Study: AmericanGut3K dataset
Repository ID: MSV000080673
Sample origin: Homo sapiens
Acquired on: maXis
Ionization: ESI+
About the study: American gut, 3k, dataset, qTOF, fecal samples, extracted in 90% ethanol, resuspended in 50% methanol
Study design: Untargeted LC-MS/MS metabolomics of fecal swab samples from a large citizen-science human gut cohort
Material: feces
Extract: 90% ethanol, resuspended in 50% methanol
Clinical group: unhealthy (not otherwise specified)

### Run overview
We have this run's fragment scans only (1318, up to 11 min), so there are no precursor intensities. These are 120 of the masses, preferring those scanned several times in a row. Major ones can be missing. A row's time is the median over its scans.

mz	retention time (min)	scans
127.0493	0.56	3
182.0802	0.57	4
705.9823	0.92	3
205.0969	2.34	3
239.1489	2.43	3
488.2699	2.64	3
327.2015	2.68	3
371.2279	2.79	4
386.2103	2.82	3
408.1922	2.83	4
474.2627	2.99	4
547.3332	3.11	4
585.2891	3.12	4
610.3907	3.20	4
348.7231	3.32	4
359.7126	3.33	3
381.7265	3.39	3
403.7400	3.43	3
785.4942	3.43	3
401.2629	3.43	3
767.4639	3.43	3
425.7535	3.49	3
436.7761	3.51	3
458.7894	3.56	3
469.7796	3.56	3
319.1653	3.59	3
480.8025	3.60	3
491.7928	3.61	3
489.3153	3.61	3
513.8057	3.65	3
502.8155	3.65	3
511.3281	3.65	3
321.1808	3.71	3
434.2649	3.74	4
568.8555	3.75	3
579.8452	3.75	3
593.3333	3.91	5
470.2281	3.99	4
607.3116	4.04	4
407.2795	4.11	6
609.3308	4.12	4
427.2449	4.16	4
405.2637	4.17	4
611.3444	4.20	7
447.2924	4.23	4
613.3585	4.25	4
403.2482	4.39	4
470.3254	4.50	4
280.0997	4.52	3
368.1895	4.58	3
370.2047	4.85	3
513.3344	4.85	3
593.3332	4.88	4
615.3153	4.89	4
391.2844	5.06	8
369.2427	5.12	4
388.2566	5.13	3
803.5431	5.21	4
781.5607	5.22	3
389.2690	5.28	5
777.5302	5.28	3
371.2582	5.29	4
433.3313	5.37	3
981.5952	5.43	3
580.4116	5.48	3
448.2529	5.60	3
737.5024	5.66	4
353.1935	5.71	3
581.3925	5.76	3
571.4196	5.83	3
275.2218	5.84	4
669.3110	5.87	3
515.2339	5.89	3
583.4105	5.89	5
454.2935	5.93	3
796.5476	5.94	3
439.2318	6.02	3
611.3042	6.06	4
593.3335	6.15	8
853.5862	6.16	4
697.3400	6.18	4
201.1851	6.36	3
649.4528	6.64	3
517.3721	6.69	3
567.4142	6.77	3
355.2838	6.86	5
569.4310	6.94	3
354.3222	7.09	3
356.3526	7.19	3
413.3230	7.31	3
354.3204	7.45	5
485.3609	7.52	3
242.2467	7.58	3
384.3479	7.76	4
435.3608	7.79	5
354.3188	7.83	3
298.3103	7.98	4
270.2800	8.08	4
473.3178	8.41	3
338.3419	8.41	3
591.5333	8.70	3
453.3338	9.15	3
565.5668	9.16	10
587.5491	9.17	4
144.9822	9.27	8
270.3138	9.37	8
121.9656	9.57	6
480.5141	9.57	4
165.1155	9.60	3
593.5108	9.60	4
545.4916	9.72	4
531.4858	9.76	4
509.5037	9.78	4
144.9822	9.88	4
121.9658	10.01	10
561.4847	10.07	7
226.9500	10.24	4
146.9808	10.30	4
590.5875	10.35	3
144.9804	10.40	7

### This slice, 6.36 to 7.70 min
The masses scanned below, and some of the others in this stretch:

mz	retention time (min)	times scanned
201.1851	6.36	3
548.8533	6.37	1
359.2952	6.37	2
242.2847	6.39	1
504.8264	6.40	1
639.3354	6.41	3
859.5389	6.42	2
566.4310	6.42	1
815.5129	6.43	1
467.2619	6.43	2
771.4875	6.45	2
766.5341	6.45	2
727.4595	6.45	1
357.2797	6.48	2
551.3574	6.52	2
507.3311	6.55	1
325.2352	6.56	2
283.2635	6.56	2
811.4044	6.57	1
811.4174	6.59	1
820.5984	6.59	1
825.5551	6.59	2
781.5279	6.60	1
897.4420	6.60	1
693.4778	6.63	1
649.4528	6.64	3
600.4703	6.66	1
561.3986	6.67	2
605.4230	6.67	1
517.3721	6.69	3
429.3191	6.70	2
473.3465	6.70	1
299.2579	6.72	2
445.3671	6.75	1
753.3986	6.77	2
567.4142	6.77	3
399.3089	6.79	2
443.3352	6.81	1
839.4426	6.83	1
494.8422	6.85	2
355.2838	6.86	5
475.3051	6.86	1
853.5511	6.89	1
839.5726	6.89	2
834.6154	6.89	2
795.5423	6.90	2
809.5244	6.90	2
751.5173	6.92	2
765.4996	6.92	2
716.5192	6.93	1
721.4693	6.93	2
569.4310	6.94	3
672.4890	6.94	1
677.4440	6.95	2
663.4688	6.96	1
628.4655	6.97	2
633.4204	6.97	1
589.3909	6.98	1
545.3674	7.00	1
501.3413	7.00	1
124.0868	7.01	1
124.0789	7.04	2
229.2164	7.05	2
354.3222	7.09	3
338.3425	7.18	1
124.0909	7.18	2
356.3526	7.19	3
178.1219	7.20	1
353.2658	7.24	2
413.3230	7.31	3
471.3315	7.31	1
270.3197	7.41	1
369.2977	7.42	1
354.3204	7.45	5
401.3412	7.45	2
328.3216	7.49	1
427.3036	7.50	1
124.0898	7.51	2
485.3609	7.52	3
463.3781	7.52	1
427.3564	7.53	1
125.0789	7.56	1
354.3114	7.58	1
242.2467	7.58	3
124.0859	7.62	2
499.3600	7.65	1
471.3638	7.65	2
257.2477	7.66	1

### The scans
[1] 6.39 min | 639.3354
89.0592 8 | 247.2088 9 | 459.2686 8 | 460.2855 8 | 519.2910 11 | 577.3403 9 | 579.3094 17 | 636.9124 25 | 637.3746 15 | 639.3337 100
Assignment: Best ion formula, uncertain: C31H52NaO12+. This scan alone may not settle the call.

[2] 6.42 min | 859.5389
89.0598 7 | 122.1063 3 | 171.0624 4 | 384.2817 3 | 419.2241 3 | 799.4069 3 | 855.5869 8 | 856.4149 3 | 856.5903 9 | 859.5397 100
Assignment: Best ion formula, uncertain: C43H80NaO15+. This scan alone may not settle the call.

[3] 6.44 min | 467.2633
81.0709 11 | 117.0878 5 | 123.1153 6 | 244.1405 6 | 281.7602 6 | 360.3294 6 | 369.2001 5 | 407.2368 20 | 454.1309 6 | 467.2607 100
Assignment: Best ion formula, uncertain: C23H40NaO8+. This scan alone may not settle the call.

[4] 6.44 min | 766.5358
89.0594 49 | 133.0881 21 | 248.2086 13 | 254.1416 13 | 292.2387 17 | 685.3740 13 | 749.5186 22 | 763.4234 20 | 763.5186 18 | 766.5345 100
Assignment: Best ion formula, uncertain: C39H76NO13+. This scan alone may not settle the call.

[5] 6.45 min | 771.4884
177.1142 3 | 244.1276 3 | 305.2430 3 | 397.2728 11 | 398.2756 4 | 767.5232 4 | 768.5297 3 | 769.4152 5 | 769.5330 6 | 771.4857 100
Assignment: Best ion formula, uncertain: C39H72NaO13+. This scan alone may not settle the call.

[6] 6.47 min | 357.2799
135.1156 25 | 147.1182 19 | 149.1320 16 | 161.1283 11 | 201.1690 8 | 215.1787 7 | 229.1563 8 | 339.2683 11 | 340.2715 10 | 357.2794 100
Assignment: Best ion formula, uncertain: C24H37O2+.

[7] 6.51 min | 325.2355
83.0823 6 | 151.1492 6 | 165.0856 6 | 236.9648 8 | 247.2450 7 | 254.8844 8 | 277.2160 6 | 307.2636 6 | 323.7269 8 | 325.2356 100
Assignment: The ion is C17H34NaO4+. This ion alone may not settle the call.

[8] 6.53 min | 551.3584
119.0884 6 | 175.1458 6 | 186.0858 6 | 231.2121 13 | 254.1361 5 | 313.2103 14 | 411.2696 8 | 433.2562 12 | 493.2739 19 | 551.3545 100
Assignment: Best ion formula, uncertain: C31H51O8+. This scan alone may not settle the call.

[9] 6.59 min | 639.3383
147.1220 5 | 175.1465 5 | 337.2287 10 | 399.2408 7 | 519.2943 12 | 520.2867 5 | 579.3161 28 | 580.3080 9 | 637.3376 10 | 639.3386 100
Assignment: Best ion formula, uncertain: C31H52NaO12+. This scan alone may not settle the call.

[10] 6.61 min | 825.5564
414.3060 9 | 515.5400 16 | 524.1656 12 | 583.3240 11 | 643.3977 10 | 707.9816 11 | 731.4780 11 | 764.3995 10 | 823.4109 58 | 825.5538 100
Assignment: Best ion formula, uncertain: C40H82NaO15+. This ion alone may not settle the call.

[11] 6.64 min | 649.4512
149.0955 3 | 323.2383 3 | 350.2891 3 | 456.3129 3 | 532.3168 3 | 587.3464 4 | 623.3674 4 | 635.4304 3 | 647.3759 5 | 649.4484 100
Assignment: Best ion formula, uncertain: C32H66NaO11+. This scan alone may not settle the call.

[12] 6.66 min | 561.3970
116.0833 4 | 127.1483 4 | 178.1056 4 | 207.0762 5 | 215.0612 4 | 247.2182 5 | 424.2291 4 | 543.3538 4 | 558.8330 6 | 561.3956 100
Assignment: Best ion formula, uncertain: C28H58NaO9+. This scan alone may not settle the call.

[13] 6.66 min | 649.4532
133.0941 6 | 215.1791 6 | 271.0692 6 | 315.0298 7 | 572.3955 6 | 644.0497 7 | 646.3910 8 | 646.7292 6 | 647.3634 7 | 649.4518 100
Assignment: Best ion formula, uncertain: C32H66NaO11+. This scan alone may not settle the call.

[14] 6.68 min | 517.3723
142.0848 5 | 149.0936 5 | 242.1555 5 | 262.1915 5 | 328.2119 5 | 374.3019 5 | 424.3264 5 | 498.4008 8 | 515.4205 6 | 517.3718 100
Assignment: Best ion formula, uncertain: C28H53O8+. This scan alone may not settle the call.

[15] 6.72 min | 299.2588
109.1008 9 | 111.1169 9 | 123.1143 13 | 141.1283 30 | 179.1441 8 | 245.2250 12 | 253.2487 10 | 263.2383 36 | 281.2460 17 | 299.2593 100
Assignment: The ion is C18H35O3+. This scan alone may not settle the call.

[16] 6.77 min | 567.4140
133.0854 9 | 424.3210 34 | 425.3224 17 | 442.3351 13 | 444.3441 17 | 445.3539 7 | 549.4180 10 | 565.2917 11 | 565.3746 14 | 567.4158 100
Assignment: Best ion formula, uncertain: C35H55N2O4+. This scan alone may not settle the call.

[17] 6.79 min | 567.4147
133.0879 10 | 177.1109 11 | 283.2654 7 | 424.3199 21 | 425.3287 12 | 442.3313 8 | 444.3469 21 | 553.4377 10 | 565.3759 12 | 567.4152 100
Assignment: Best ion formula, uncertain: C35H55N2O4+. This scan alone may not settle the call.

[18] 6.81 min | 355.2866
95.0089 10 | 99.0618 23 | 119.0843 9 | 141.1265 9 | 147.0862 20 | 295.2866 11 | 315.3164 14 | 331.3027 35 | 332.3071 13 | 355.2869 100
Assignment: No confident formula. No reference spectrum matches.

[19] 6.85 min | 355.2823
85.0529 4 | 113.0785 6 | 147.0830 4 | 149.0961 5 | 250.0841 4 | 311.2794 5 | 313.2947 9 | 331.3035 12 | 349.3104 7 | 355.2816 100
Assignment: The ion is C21H39O4+. This scan alone may not settle the call.

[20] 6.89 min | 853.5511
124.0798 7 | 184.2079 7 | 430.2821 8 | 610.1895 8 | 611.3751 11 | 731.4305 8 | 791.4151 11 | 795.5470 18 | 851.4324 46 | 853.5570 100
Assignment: No confident formula. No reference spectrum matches.

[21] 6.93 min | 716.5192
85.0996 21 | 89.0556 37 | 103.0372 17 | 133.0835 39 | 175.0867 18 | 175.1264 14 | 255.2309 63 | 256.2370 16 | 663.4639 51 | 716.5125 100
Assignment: Best ion formula, uncertain: C35H74NO13+. This scan alone may not settle the call.

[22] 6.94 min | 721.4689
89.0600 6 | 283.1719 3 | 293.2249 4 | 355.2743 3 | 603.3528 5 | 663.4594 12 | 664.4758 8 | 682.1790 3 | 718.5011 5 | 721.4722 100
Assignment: Best ion formula, uncertain: C35H70NaO13+. This scan alone may not settle the call.

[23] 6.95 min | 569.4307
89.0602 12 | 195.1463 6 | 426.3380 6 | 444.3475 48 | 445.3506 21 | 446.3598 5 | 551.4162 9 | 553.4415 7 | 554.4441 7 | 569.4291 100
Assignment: Fragments with one fitting formula: 89.0602 C4H9O2+. No confident formula. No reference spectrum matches.

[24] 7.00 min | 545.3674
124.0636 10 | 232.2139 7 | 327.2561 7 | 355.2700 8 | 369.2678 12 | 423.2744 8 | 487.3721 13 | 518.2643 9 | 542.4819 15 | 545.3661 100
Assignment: Best ion formula, uncertain: C27H54NaO9+. This ion alone may not settle the call.

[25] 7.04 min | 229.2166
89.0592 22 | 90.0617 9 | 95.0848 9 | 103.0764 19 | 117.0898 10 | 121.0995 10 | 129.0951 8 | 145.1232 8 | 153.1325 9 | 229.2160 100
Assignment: Ion C14H29O2+, likely [M+H]+ of C14H28O2; structure open.

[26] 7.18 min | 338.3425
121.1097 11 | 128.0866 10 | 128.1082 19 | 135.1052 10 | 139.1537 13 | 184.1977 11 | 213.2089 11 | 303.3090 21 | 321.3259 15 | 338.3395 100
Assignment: The ion is C22H44NO+. This scan alone may not settle the call.

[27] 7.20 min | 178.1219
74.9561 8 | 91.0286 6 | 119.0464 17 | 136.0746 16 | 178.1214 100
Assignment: Ion C11H16NO+, likely [M+H]+ of C11H15NO; structure open.

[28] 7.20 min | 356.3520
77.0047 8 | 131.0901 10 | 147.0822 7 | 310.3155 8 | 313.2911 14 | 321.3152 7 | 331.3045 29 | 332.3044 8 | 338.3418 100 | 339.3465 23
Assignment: Ion C22H46NO2+, likely [M+H]+ of C22H45NO2; structure open.
Peak assignments: 338.3418 C22H44NO+; 321.3152 C22H41O+

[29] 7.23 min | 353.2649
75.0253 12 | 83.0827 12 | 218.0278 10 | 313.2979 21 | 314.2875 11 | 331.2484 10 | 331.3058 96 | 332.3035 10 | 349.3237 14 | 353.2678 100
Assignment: Best ion formula, uncertain: C19H38NaO4+. This ion alone may not settle the call. Much of the strong signal is not assigned to this ion.

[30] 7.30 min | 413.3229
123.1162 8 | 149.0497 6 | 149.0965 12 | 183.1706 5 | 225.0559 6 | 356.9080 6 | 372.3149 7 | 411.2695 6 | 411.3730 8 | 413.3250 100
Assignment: Best ion formula, uncertain: C24H45O5+. This scan alone may not settle the call.

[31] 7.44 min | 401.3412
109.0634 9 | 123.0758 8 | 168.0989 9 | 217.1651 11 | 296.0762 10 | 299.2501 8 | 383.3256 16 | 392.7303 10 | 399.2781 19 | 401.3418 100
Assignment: Best ion formula, uncertain: C27H45O2+.

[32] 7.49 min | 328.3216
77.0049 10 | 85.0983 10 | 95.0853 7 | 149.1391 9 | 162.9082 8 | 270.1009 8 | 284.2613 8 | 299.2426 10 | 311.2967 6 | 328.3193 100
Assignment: The ion is C20H42NO2+.

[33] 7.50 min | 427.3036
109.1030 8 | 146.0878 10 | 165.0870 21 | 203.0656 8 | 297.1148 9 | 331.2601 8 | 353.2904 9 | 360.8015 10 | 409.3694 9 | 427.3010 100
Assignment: No confident formula. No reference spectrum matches.

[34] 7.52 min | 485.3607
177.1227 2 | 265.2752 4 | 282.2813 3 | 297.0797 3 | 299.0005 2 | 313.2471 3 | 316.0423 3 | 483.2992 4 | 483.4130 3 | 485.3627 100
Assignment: Best ion formula, uncertain: C31H49O4+. This scan alone may not settle the call.

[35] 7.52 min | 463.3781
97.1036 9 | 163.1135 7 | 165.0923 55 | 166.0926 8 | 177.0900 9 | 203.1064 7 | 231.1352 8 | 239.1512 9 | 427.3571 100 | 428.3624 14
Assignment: Best ion formula, uncertain: C29H51O4+. This scan alone may not settle the call.
Peak assignments: 427.3571 C29H47O2+; 203.1064 C13H15O2+; 177.0900 C11H13O2+

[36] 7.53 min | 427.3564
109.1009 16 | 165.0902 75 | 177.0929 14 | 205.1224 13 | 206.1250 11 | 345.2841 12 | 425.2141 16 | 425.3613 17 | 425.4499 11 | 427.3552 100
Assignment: Ion C29H47O2+, likely [M+H]+ of C29H46O2; structure open.

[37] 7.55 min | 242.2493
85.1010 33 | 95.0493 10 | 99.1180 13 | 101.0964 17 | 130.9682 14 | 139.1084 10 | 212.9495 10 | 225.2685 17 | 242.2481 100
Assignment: The ion is C15H32NO+. This scan alone may not settle the call.

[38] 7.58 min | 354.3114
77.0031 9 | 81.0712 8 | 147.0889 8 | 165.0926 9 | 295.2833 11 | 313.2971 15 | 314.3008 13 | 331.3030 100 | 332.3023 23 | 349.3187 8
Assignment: Best ion formula, uncertain: C23H41NNa+. This ion alone may not settle the call. Much of the strong signal is not assigned to this ion.

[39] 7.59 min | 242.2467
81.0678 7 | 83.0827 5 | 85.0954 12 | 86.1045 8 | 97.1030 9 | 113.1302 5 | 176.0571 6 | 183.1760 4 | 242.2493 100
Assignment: Best ion formula, uncertain: C15H32NO+. This scan alone may not settle the call.

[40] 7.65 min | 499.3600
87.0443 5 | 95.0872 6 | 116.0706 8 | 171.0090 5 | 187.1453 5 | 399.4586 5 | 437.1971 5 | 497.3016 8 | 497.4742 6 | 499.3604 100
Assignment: The ion is C26H52NaO7+. This ion alone may not settle the call.

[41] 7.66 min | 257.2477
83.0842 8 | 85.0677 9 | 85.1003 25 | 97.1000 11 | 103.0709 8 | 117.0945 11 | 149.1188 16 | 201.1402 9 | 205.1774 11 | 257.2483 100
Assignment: Ion C16H33O2+, likely [M+H]+ of C16H32O2; structure open.

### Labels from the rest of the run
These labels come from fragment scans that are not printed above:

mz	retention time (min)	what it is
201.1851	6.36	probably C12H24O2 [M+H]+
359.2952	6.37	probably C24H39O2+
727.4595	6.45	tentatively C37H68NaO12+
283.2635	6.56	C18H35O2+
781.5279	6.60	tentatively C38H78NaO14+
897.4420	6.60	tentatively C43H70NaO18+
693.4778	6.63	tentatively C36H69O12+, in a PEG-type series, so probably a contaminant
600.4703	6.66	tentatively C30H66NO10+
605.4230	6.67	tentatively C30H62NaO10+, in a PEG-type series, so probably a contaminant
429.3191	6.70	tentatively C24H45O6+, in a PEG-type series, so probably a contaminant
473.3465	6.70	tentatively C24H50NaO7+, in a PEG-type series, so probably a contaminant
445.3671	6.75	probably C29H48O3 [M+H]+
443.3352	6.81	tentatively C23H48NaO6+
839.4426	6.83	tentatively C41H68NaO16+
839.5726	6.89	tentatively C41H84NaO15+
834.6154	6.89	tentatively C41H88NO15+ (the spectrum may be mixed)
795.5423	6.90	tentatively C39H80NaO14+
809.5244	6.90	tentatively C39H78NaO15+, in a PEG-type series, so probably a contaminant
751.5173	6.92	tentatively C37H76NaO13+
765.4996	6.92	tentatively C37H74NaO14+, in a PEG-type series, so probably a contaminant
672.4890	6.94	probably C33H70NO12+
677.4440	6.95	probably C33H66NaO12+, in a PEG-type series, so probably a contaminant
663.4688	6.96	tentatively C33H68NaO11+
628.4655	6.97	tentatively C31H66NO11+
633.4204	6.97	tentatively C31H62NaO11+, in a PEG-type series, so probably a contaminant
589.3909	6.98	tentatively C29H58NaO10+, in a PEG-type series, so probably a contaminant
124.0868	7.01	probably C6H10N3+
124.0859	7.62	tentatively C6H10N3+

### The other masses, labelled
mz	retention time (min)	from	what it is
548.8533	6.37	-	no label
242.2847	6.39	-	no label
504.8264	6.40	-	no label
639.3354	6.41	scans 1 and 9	tentatively C31H52NaO12+
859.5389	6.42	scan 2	tentatively C43H80NaO15+
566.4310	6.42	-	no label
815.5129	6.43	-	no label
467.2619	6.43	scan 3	tentatively C23H40NaO8+
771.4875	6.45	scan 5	tentatively C39H72NaO13+
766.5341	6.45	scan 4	tentatively C39H76NO13+
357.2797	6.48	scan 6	tentatively C24H37O2+
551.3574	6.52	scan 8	tentatively C31H51O8+
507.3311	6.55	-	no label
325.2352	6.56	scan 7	probably C17H34NaO4+
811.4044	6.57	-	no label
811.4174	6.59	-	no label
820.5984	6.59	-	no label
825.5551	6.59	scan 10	tentatively C40H82NaO15+
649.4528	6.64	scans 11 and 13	tentatively C32H66NaO11+, in a PEG-type series, so probably a contaminant
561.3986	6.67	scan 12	tentatively C28H58NaO9+, in a PEG-type series, so probably a contaminant
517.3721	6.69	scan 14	tentatively C28H53O8+, in a PEG-type series, so probably a contaminant
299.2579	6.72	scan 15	probably C18H35O3+
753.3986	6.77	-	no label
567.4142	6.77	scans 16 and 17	tentatively C35H55N2O4+
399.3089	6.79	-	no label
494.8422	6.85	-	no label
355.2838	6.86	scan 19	probably C21H39O4+
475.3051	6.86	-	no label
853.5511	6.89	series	probably an ethoxylated polymer, one of a series 44.026 Da apart in neutral mass
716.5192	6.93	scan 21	tentatively C35H74NO13+
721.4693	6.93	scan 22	tentatively C35H70NaO13+, in a PEG-type series, so probably a contaminant
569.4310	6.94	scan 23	no label
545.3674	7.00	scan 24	tentatively C27H54NaO9+, in a PEG-type series, so probably a contaminant
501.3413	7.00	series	probably an ethoxylated polymer, one of a series 44.026 Da apart in neutral mass
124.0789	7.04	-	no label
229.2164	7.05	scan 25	probably C14H28O2 [M+H]+
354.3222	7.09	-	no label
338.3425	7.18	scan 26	probably C22H44NO+
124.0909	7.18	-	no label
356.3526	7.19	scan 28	probably C22H45NO2 [M+H]+
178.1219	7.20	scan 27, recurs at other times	probably C11H15NO [M+H]+ (perhaps background, or a peak's tail)
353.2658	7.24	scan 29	tentatively C19H38NaO4+ (the spectrum may be mixed)
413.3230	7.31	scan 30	tentatively C24H45O5+
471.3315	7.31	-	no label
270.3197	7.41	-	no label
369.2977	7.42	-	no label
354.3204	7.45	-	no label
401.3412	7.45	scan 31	tentatively C27H45O2+
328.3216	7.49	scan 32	probably C20H42NO2+
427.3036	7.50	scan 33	no label
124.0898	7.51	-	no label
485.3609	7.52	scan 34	tentatively C31H49O4+
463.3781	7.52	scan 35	tentatively C29H51O4+
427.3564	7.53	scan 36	probably C29H46O2 [M+H]+
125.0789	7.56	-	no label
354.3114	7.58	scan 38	tentatively C23H41NNa+ (the spectrum may be mixed)
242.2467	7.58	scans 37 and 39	probably C15H32NO+
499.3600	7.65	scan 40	probably C26H52NaO7+
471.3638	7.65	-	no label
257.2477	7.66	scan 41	probably C16H32O2 [M+H]+